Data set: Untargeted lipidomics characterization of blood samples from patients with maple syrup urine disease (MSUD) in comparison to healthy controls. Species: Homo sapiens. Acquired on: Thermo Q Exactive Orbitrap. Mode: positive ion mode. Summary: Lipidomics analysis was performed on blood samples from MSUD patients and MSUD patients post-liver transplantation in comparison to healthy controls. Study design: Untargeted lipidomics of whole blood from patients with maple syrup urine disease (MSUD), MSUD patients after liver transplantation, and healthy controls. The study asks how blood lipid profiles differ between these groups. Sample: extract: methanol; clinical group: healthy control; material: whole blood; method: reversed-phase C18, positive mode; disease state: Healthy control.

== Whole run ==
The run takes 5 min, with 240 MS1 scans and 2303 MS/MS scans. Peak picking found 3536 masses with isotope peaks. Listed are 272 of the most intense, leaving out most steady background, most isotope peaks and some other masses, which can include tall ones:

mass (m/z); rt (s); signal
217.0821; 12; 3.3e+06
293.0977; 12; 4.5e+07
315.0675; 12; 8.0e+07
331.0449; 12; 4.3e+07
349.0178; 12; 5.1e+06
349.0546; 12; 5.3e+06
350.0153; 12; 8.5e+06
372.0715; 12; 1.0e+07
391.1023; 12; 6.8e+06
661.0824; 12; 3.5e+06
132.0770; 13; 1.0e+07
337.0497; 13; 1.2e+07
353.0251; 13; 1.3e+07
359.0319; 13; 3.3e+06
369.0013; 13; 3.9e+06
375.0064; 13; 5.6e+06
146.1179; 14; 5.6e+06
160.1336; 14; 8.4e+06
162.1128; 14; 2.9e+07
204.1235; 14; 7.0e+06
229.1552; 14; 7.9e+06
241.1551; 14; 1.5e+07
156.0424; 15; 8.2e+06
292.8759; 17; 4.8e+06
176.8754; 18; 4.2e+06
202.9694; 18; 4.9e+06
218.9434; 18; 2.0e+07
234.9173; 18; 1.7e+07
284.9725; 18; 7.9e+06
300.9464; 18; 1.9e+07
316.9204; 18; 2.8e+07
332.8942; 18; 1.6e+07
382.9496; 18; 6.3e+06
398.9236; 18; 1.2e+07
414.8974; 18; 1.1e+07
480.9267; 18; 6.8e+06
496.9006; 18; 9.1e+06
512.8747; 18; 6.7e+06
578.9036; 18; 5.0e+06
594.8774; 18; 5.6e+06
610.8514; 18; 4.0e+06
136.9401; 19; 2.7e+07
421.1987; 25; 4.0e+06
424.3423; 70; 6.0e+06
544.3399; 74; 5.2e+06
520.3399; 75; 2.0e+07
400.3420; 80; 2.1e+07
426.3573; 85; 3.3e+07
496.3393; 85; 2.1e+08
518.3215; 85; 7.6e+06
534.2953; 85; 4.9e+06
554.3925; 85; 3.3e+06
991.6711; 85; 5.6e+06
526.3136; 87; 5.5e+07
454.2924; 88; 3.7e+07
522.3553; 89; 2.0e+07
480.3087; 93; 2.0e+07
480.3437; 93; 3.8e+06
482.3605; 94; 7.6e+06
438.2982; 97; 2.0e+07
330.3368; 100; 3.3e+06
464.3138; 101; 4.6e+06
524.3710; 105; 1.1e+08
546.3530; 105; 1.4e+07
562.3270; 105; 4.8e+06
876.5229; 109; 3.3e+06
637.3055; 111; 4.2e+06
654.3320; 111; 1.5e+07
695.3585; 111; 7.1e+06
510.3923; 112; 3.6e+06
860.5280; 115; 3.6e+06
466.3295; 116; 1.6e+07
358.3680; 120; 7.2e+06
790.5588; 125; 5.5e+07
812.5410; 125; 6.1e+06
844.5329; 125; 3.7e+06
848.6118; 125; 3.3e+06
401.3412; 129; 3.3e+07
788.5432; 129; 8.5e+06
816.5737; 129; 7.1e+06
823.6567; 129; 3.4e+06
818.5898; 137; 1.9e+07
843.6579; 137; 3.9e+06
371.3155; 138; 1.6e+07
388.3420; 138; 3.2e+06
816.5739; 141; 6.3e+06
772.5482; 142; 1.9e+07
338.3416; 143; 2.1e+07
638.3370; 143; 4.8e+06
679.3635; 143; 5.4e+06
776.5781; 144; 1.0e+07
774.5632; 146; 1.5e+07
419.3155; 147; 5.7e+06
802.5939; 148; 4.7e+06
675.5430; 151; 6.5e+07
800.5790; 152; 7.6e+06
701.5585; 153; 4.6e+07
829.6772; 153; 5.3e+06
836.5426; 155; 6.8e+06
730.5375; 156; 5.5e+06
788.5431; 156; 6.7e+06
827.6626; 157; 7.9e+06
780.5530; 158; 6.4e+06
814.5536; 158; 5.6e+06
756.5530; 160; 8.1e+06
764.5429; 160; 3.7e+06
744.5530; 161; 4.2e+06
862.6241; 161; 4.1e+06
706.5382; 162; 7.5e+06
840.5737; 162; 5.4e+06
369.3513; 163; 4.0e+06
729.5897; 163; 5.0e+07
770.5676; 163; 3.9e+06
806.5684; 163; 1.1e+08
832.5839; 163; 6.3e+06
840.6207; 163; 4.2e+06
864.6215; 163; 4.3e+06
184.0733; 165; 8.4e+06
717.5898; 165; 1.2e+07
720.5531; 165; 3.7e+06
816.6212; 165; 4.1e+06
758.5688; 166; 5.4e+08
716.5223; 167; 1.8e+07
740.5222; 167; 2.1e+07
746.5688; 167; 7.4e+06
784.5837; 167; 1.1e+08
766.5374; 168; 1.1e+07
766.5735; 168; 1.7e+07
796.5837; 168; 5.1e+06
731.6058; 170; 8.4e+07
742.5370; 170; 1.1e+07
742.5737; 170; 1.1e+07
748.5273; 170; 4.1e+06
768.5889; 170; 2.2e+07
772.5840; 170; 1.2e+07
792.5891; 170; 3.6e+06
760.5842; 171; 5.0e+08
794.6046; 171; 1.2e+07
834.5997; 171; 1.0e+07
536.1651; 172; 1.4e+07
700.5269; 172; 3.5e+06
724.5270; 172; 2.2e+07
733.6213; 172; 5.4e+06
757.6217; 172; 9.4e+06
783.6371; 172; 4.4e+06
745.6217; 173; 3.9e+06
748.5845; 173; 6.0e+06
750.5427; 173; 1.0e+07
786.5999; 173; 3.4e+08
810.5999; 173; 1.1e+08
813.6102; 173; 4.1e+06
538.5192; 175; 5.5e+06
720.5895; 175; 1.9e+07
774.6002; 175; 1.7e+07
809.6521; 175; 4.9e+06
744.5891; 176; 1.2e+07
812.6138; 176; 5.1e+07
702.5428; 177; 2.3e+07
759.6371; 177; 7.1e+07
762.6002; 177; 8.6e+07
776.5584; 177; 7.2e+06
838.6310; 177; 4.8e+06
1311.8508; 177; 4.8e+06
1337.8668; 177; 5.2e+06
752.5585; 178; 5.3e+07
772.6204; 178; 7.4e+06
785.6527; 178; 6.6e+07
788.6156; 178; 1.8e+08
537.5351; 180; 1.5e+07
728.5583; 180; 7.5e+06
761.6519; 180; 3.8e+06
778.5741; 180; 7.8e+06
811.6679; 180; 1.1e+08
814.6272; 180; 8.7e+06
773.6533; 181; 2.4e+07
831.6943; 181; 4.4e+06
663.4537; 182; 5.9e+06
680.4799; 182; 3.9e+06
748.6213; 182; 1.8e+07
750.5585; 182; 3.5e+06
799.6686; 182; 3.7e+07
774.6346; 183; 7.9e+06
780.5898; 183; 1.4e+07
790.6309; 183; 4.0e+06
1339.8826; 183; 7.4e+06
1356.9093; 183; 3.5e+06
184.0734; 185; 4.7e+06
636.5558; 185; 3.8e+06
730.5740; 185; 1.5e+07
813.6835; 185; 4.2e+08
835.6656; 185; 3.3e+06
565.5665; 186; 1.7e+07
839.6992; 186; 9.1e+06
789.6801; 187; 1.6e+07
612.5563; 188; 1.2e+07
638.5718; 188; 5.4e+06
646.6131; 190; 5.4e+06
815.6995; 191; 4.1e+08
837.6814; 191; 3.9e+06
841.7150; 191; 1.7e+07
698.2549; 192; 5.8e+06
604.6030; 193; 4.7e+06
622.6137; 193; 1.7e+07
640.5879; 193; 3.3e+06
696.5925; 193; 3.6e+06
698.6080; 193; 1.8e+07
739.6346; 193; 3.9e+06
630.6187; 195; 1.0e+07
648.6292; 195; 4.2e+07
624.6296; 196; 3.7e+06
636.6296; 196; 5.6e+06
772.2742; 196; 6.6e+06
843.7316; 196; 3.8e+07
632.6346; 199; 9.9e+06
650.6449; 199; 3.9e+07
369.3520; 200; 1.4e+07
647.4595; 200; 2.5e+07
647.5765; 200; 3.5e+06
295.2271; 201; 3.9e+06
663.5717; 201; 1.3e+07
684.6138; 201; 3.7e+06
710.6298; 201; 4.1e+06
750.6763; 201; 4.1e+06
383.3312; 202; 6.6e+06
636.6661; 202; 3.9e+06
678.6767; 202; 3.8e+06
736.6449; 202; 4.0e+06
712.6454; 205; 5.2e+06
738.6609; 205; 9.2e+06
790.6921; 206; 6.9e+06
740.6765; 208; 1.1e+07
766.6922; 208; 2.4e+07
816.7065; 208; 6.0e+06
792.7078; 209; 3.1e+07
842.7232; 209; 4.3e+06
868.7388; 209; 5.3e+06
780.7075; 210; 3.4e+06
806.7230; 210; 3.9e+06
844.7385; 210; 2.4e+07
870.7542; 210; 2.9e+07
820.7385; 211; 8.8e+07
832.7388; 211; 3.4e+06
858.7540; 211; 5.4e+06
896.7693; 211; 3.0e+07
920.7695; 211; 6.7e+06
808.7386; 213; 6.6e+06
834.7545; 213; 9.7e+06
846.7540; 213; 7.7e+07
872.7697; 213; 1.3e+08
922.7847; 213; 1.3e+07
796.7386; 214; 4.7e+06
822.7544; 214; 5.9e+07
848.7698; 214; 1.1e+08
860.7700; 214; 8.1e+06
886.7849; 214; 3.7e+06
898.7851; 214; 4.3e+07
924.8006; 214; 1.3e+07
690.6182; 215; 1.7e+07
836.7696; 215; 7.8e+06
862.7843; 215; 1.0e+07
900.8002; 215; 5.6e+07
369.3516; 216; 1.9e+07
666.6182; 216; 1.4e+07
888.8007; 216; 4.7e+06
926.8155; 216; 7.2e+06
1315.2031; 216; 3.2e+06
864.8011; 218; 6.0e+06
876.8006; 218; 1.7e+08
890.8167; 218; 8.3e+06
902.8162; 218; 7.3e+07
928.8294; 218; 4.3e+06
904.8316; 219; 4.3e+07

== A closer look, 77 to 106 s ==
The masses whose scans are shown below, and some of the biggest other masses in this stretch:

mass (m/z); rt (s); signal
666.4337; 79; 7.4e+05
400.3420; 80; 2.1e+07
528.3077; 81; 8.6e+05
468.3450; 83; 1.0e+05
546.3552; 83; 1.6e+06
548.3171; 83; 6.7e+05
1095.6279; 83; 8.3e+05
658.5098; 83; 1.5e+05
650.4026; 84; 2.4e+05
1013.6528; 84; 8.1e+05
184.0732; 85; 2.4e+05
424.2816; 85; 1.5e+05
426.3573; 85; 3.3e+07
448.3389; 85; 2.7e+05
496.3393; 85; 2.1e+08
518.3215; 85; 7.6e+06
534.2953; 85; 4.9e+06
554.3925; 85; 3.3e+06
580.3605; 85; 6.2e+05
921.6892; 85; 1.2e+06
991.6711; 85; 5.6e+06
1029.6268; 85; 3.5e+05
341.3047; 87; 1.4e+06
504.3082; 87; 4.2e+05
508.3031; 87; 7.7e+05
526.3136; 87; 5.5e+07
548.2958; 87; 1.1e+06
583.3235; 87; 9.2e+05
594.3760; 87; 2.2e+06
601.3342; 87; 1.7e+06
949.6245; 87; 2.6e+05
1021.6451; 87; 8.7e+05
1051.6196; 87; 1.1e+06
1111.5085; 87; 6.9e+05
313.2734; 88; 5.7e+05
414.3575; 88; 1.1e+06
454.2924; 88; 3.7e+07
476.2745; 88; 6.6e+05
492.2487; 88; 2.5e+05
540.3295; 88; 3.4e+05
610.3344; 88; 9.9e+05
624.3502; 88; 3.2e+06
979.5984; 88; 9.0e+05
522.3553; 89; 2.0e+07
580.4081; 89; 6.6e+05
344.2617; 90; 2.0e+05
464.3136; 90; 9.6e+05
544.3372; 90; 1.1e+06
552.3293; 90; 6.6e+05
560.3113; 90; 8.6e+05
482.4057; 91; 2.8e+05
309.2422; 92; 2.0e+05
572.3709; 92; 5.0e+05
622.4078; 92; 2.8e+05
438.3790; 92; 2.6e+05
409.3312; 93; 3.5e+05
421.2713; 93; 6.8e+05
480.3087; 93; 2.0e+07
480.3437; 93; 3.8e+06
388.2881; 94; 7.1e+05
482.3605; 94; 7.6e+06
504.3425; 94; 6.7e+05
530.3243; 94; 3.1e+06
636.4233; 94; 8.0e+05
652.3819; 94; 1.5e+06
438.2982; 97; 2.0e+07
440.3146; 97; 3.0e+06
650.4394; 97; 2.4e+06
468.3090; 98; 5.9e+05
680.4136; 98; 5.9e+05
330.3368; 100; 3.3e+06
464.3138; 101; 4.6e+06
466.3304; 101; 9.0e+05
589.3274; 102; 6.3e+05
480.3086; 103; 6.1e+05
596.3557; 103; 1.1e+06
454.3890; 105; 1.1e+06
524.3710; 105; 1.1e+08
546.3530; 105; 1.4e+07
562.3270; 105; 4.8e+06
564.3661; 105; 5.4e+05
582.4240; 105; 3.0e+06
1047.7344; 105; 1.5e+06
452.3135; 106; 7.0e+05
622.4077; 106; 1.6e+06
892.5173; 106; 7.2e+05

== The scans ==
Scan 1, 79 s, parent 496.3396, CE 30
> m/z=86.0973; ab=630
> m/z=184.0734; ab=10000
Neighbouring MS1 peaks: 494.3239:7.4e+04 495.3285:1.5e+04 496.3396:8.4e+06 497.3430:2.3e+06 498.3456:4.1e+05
Ion formula C24H51NO7P+; adduct and structure open. (p = 1.00) Likely class: Glycerophospholipids.

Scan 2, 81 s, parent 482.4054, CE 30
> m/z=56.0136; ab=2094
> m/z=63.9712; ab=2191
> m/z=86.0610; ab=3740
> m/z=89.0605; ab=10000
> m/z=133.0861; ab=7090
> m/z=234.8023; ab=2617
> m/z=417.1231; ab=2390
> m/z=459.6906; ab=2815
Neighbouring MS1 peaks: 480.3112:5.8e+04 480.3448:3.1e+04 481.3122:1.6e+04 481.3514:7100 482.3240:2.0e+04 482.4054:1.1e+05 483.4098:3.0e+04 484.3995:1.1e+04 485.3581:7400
Ion formula C25H56NO7+; adduct and structure open. (p = 0.96) Likely class: Organooxygen compounds. This scan alone may not settle the call.

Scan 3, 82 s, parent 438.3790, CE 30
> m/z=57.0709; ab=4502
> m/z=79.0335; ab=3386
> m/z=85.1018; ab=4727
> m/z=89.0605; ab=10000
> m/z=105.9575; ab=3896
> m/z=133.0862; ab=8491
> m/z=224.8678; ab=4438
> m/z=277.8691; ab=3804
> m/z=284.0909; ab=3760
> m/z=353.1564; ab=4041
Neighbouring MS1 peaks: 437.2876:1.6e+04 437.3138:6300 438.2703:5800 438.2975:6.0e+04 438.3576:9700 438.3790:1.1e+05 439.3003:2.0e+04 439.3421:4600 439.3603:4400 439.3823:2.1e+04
Ion C23H52NO6+, likely [M+NH4]+ of C23H48O6; structure open. (p = 0.92) Likely class: Organooxygen compounds. This scan alone may not settle the call.

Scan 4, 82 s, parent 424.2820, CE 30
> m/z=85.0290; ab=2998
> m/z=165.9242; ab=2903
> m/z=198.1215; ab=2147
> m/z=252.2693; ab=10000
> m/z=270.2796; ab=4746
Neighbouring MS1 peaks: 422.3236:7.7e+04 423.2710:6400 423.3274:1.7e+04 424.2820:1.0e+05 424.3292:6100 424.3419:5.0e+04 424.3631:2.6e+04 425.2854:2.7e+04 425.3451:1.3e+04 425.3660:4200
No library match. Candidate ion formulas, none certain: C20H43NO6P+ 0.66. The first would be C20H42NO6P as [M+H]+.

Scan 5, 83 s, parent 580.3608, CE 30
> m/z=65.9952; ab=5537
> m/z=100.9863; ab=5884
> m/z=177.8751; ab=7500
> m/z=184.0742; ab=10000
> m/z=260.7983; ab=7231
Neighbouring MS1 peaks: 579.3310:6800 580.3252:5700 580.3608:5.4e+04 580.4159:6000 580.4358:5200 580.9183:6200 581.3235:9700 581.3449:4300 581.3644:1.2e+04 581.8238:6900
A weak lead: PC 20:1;O, C28H54NO9P, [M+H]+.

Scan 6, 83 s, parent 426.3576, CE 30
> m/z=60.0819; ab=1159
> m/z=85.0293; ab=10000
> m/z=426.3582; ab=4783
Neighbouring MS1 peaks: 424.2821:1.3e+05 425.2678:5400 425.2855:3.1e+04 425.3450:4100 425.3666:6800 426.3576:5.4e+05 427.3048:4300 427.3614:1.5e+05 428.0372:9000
Ion formula C25H48NO4+; adduct and structure open. (p = 1.00) Likely class: Fatty Acyls.

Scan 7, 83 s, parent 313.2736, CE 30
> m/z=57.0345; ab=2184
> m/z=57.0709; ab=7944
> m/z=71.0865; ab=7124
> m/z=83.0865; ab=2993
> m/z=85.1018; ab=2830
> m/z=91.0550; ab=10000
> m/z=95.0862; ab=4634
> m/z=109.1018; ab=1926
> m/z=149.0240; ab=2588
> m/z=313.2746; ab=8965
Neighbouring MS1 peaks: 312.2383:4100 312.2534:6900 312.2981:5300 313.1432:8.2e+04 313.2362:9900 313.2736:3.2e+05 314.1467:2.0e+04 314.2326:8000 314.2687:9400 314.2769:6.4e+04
Ion formula C19H37O3+; adduct and structure open. Possibly formed in the source. (p = 1.00)

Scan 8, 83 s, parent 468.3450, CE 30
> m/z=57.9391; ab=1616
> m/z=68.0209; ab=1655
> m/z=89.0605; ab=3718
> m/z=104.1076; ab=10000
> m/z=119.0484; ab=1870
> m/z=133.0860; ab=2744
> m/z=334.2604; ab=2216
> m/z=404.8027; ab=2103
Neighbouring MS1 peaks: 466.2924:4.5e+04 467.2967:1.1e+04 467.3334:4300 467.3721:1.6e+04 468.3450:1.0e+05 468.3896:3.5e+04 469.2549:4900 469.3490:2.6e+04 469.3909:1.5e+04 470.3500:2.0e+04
Probably LPC O-15:0, C23H50NO6P, as [M+H]+. (p = 0.72)

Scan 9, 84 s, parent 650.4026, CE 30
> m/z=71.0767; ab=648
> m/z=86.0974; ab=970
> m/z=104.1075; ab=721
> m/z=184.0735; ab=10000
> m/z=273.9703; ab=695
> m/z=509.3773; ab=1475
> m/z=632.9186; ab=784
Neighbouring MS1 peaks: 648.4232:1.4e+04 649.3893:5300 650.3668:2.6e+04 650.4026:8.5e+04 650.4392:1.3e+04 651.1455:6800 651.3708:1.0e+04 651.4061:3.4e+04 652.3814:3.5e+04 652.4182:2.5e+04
Ion formula C32H61NO10P+; adduct and structure open. (p = 0.98) Likely class: Glycerophospholipids.

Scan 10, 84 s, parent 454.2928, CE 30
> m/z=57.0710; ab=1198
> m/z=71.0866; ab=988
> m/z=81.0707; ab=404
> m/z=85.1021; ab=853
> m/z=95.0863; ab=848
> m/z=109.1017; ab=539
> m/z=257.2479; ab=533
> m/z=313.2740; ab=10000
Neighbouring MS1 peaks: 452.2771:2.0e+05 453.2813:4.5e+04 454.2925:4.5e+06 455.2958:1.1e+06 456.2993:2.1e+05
lysophosphatidylethanolamine; LPE 16:0; C21H44NO7P; [M+H]+. Branching and the place of the chain on the backbone are not determined.

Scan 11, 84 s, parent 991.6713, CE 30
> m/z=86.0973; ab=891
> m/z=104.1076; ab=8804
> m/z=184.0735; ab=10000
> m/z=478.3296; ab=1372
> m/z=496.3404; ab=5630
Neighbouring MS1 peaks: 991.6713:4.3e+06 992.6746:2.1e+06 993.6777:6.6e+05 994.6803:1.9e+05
Comes out with scan 1, and together they fit one molecule, C24H50NO7P, as [M+H]+ there and [2M+H]+ here. So this ion is probably C48H101N2O14P2+.

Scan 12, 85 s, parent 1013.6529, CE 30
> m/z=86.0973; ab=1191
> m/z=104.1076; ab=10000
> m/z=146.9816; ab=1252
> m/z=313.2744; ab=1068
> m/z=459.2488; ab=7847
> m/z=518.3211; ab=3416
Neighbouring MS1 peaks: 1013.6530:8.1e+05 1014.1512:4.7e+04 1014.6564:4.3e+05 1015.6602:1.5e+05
Elutes with scan 1, and together they fit one molecule, C24H50NO7P, as [M+H]+ there and [2M+Na]+ here. So this ion is probably C48H100N2NaO14P2+.

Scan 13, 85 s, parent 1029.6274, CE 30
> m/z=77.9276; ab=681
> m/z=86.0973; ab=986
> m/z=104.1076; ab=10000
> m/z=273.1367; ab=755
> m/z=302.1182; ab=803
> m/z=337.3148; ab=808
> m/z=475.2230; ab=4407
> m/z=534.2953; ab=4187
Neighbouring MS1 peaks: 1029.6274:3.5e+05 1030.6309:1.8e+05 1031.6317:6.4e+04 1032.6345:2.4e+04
Comes out with scan 1, and the two masses fit one molecule, C24H50NO7P, as [M+H]+ there and [2M+K]+ here. That would make the ion C48H100KN2O14P2+.

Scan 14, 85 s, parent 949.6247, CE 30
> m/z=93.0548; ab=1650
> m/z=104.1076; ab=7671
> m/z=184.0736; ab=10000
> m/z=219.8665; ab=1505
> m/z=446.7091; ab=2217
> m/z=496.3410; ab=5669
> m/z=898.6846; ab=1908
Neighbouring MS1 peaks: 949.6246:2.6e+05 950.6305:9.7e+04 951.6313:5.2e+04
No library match. No formula scored well.

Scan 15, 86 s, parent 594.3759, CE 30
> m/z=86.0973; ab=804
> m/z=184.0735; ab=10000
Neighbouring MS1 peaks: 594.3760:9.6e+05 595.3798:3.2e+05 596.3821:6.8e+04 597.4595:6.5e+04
Ion formula C29H57NO9P+; adduct and structure open. (p = 1.00) Likely class: Glycerophospholipids.

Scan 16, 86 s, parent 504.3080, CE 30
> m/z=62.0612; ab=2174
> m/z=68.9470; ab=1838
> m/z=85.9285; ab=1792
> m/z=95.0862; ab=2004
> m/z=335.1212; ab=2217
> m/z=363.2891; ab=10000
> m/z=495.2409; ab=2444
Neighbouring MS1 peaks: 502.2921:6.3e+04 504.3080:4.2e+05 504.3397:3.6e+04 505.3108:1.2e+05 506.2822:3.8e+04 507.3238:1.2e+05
Lipid: LPE 20:3 (C25H46NO7P, [M+H]+).

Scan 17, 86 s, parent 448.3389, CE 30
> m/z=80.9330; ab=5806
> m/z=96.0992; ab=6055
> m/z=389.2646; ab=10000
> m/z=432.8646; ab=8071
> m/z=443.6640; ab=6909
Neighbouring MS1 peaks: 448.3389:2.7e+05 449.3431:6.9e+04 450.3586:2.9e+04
Ion formula C25H47NNaO4+; adduct and structure open. Another ion of the same compound would help confirm this. Much of the strong signal is not assigned to this ion.

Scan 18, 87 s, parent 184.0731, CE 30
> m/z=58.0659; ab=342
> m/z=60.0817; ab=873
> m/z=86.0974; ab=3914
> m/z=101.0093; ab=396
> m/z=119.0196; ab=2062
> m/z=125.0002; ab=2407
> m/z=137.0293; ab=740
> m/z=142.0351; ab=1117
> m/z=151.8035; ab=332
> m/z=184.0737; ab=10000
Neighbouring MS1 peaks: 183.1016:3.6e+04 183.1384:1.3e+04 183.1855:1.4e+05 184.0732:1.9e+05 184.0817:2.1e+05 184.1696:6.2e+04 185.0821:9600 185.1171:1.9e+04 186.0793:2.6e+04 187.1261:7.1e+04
Ion formula C5H15NO4P+; adduct and structure open. Possibly formed in the source. (p = 1.00)

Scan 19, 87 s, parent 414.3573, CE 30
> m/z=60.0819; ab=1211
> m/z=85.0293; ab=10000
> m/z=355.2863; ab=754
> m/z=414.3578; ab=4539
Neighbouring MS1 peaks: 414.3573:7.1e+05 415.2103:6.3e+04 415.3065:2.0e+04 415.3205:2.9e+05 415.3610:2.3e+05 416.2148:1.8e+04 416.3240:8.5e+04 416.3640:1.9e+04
Level 3: CAR 17:0 | C24H47NO4 | [M+H]+.

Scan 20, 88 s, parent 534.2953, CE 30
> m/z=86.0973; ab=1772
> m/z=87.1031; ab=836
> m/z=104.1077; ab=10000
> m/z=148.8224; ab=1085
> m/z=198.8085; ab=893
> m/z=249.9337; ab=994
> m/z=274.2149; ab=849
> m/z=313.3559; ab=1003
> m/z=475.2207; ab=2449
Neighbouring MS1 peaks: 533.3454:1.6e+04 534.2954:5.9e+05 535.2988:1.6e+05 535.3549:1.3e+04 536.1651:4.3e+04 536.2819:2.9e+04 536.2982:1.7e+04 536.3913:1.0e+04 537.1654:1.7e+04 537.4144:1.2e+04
Appears at about the same time as scan 1, and together they fit one molecule, C24H50NO7P, as [M+H]+ there and [M+K]+ here. Probably LPC 16:0, C24H50NO7P, as [M+K]+. Another ion of the same compound would help confirm this. (p = 0.84)

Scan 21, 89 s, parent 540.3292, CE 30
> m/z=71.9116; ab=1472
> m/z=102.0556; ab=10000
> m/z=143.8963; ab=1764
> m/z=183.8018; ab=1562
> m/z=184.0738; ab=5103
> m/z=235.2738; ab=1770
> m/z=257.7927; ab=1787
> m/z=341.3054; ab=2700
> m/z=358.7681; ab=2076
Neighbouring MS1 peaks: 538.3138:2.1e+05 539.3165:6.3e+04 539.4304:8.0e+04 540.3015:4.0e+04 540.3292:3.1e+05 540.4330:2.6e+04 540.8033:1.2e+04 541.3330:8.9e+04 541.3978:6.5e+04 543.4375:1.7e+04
Best ion formula, uncertain: C25H51NO9P+. (p = 0.60)

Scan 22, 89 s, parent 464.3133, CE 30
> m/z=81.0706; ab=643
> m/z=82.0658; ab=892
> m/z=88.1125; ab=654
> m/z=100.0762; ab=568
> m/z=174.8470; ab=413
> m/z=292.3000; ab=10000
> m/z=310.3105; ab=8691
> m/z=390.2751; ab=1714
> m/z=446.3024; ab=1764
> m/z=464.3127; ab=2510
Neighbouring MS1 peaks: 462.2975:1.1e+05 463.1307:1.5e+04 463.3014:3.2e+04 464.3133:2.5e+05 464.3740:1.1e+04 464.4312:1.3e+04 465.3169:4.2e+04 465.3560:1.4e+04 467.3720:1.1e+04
Ion formula C23H47NO6P+; adduct and structure open. This scan alone may not settle the call.

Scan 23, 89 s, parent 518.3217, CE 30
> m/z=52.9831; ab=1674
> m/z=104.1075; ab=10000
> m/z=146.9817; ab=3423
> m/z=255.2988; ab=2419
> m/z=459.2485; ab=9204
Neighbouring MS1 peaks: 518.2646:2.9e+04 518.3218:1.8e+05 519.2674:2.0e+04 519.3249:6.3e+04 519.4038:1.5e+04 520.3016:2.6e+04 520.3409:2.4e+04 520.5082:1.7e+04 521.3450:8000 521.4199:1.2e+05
Comes out with scan 20, and the two masses fit one molecule, C24H50NO7P, as [M+K]+ there and [M+Na]+ here. So this ion is probably C24H50NNaO7P+.

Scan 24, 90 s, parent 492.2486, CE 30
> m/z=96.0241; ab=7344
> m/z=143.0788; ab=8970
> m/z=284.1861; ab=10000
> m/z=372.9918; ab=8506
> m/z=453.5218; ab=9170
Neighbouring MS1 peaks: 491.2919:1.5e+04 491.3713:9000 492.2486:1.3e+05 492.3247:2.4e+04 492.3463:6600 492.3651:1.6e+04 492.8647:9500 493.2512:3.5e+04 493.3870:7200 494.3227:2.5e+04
Elutes with scan 10, and together they fit one molecule, C21H44NO7P, as [M+H]+ there and [M+K]+ here. That would make the ion C21H44KNO7P+.

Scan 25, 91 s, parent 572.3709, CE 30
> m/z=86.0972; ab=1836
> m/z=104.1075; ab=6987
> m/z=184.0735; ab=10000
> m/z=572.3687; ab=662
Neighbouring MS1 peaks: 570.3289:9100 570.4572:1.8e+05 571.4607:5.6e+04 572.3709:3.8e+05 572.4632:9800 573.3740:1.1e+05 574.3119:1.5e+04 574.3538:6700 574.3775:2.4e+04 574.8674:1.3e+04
LPC 22:4, C30H54NO7P, [M+H]+; lysophosphatidylcholine by its class-specific fragments.

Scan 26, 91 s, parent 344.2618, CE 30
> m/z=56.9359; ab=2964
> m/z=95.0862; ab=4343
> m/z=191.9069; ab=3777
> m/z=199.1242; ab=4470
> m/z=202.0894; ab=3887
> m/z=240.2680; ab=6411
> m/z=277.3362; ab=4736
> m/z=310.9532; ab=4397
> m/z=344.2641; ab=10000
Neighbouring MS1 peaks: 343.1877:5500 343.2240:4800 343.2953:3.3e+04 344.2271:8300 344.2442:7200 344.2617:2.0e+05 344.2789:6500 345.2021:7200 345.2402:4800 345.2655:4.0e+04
Ion formula C19H38NO2S+; adduct and structure open. This scan alone may not settle the call.

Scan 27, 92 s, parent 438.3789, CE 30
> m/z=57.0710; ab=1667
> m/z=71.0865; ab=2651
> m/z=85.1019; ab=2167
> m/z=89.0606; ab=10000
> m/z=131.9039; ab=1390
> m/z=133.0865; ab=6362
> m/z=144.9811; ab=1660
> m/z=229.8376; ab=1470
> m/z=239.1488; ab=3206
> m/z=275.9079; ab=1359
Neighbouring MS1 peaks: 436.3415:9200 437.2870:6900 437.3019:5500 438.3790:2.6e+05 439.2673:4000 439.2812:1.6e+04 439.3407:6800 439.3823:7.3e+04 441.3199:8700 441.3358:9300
Ion C23H52NO6+, likely [M+NH4]+ of C23H48O6; structure open. (p = 0.93). Likely class: Organooxygen compounds.
Structure candidates for C23H48O6 [M+NH4]+, most likely first:
  28% 2-[2-[2-[2-(2-tridecoxyethoxy)ethoxy]ethoxy]ethoxy]ethanol, CCCCCCCCCCCCCOCCOCCOCCOCCOCCO
  72% not listed

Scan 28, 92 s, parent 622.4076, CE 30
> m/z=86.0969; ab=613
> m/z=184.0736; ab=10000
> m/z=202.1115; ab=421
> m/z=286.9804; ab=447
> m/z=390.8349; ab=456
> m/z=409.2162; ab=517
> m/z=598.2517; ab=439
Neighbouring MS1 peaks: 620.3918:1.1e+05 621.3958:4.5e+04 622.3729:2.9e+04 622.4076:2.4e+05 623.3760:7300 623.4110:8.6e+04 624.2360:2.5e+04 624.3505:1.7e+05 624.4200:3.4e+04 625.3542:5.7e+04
Probably PC 23:1;O, C31H60NO9P, as [M+H]+. (p = 0.75)

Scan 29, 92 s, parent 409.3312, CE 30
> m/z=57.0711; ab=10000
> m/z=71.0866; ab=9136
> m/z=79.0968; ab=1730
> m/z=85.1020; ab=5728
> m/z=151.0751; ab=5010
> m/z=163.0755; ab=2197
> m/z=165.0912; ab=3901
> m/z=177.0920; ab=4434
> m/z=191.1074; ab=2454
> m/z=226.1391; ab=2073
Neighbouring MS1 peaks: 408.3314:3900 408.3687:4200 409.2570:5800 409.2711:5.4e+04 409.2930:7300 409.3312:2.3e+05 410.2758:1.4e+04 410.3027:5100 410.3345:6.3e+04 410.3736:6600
Ion formula C25H45O4+; adduct and structure open. Another ion of the same compound would help confirm this. (p = 0.97)

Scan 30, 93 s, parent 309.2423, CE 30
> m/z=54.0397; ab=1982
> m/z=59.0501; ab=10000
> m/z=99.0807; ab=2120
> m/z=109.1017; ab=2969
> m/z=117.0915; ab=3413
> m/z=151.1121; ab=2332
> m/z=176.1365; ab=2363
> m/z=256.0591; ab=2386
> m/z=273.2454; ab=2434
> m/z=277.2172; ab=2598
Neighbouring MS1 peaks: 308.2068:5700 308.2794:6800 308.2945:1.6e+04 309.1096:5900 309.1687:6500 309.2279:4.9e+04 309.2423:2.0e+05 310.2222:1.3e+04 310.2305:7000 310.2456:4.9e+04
Best ion formula, uncertain: C19H33O3+. (p = 0.71)

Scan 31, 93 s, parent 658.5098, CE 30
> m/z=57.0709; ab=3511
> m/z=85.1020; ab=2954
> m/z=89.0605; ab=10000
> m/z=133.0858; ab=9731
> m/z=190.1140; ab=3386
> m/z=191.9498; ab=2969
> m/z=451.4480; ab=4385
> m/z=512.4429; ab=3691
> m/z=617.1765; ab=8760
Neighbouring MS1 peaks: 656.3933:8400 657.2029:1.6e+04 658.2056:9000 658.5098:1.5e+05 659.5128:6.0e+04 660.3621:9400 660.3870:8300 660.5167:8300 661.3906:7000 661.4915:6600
Ion C33H72NO11+, likely [M+NH4]+ of C33H68O11; structure open. (p = 0.72).
Structure candidates for C33H68O11 [M+NH4]+, most likely first:
  17% C13-Alcohol-10-ethoxylate, CCCCCCCCCCCCCOCCOCCOCCOCCOCCOCCOCCOCCOCCOCCO
  83% not listed

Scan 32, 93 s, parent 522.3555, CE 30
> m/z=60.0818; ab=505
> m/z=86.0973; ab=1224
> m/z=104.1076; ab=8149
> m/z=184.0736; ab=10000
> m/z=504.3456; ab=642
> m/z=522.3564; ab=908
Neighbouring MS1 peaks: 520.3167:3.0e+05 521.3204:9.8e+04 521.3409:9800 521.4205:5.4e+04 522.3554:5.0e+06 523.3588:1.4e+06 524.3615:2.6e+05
Level 3: LPC 18:1 | C26H52NO7P | [M+H]+. The chain is known only by its carbons and double bonds.

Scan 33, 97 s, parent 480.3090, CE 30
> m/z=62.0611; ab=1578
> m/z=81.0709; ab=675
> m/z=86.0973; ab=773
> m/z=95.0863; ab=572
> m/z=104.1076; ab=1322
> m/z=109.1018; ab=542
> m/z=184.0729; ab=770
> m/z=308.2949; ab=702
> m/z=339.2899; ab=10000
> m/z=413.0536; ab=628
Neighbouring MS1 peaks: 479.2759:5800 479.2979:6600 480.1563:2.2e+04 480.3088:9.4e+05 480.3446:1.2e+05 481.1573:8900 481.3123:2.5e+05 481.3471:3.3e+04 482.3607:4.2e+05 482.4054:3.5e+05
Ion formula C23H47NO7P+; adduct and structure open. This scan alone may not settle the call.

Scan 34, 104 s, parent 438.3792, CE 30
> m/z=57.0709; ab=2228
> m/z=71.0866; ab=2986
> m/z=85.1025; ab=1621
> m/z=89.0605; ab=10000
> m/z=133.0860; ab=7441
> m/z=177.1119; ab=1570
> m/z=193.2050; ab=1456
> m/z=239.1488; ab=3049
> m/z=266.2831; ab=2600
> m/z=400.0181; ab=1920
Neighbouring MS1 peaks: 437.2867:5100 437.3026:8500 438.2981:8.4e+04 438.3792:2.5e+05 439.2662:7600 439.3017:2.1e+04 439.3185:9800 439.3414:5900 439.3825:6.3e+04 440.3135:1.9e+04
Ion C23H52NO6+, likely [M+NH4]+ of C23H48O6; structure open. (p = 0.88). Likely class: Organooxygen compounds. This scan alone may not settle the call.
Structure candidates for C23H48O6 [M+NH4]+, most likely first:
  15% 2-[2-[2-[2-(2-tridecoxyethoxy)ethoxy]ethoxy]ethoxy]ethanol, CCCCCCCCCCCCCOCCOCCOCCOCCOCCO
  11% CCCCCCCCCCCC(C)OCCOCCOCCOCCOCCO (in silico)
  74% not listed

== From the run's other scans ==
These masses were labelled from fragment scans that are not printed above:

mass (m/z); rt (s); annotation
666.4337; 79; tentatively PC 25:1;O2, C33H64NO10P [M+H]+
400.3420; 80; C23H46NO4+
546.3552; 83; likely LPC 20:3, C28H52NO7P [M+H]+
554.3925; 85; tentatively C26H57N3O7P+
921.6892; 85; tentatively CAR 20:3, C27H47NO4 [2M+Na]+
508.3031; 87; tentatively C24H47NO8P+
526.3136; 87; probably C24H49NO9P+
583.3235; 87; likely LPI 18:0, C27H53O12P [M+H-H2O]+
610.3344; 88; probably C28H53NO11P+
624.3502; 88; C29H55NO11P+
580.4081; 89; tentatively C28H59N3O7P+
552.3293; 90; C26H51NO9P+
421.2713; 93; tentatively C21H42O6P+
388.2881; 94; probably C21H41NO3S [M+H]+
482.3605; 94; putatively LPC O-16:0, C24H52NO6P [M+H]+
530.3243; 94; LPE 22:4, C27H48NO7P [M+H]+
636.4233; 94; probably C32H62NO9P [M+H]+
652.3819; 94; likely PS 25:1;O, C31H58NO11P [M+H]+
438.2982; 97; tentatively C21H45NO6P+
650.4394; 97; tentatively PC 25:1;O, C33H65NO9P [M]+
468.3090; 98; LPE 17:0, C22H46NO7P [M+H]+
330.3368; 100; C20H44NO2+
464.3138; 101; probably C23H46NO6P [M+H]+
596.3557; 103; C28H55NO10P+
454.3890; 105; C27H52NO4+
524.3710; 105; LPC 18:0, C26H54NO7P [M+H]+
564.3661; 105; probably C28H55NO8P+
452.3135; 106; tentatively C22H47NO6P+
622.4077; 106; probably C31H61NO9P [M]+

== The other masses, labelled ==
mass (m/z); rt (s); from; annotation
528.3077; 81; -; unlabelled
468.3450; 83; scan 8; likely LPC O-15:0, C23H50NO6P [M+H]+
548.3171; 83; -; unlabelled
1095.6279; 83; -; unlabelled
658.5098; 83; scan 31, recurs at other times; probably C33H68O11 [M+NH4]+ (perhaps background, or a peak's tail)
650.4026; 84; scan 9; C32H61NO10P+
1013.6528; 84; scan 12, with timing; probably [2M+Na]+ of the molecule that gives 534.2953 (likely LPC 16:0)
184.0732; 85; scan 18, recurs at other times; C5H15NO4P+ (perhaps background, or a peak's tail)
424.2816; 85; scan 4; unlabelled
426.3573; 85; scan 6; C25H48NO4+
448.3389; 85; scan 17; probably C25H47NNaO4+ (the spectrum may be mixed)
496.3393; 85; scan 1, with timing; probably [M+H]+ of the molecule that gives 534.2953 (likely LPC 16:0)
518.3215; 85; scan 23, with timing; probably [M+Na]+ of the molecule that gives 534.2953 (likely LPC 16:0)
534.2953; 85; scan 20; likely LPC 16:0, C24H50NO7P [M+K]+
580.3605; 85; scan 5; tentatively PC 20:1;O, C28H54NO9P [M+H]+
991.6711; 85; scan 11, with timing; probably [2M+H]+ of the molecule that gives 534.2953 (likely LPC 16:0)
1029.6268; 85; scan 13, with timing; probably [2M+K]+ of the molecule that gives 534.2953 (likely LPC 16:0)
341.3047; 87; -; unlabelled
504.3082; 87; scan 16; LPE 20:3, C25H46NO7P [M+H]+
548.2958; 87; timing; probably [M+Na]+ of the molecule that gives 526.3136 (C24H48NO9P)
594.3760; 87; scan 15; C29H57NO9P+
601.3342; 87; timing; probably [M+H]+ of the molecule that gives 583.3235 (likely LPI 18:0)
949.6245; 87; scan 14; unlabelled
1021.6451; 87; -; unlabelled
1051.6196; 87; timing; probably [2M+H]+ of the molecule that gives 526.3136 (C24H48NO9P)
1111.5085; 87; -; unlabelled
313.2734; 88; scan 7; C19H37O3+
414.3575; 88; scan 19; CAR 17:0, C24H47NO4 [M+H]+
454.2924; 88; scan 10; LPE 16:0, C21H44NO7P [M+H]+
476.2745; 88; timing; probably [M+Na]+ of the molecule that gives 454.2924 (LPE 16:0)
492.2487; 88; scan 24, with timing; probably [M+K]+ of the molecule that gives 454.2924 (LPE 16:0)
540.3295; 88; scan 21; tentatively C25H51NO9P+
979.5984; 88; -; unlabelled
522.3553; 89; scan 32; LPC 18:1, C26H52NO7P [M+H]+
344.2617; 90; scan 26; probably C19H38NO2S+
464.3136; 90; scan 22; probably C23H47NO6P+
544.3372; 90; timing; probably [M+Na]+ of the molecule that gives 522.3553 (LPC 18:1)
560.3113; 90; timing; probably [M+K]+ of the molecule that gives 522.3553 (LPC 18:1)
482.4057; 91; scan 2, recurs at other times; probably C25H56NO7+ (perhaps background, or a peak's tail)
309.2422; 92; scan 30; tentatively C19H33O3+
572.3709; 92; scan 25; LPC 22:4, C30H54NO7P [M+H]+
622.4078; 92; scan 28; likely PC 23:1;O, C31H60NO9P [M+H]+
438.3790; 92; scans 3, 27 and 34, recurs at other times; probably C23H48O6 [M+NH4]+ (perhaps background, or a peak's tail)
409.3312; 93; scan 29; probably C25H45O4+
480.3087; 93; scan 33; probably C23H47NO7P+
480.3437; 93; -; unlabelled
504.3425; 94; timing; probably [M+Na]+ of the molecule that gives 482.3605 (putatively LPC O-16:0)
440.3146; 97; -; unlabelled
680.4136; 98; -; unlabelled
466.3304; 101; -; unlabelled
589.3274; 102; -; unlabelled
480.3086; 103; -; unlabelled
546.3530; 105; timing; probably [M+Na]+ of the molecule that gives 524.3710 (LPC 18:0)
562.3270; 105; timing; probably [M+K]+ of the molecule that gives 524.3710 (LPC 18:0)
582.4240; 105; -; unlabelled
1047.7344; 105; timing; probably [2M+H]+ of the molecule that gives 524.3710 (LPC 18:0)
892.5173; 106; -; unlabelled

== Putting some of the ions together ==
- At 85 s, 6 masses probably come from one molecule, likely LPC 16:0 (C24H50NO7P): 534.2953 [M+K]+, 496.3393 [M+H]+, 518.3215 [M+Na]+, 991.6711 [2M+H]+, 1013.6528 [2M+Na]+ and 1029.6268 [2M+K]+.
- At 87 s, 2 masses probably come from one molecule, likely LPI 18:0 (C27H53O12P): 583.3235 [M+H-H2O]+ and 601.3342 [M+H]+.
- At 87 s, 3 masses probably come from one molecule, C24H48NO9P: 526.3136 [M+H]+, 548.2958 [M+Na]+ and 1051.6196 [2M+H]+.
- At 88 s, 3 masses probably come from one molecule, LPE 16:0 (C21H44NO7P): 454.2924 [M+H]+, 476.2745 [M+Na]+ and 492.2487 [M+K]+.
- At 89 s, 3 masses probably come from one molecule, LPC 18:1 (C26H52NO7P): 522.3553 [M+H]+, 544.3372 [M+Na]+ and 560.3113 [M+K]+.
- At 94 s, 2 masses probably come from one molecule, putatively LPC O-16:0 (C24H52NO6P): 482.3605 [M+H]+ and 504.3425 [M+Na]+.
- At 105 s, 4 masses probably come from one molecule, LPC 18:0 (C26H54NO7P): 524.3710 [M+H]+, 546.3530 [M+Na]+, 562.3270 [M+K]+ and 1047.7344 [2M+H]+.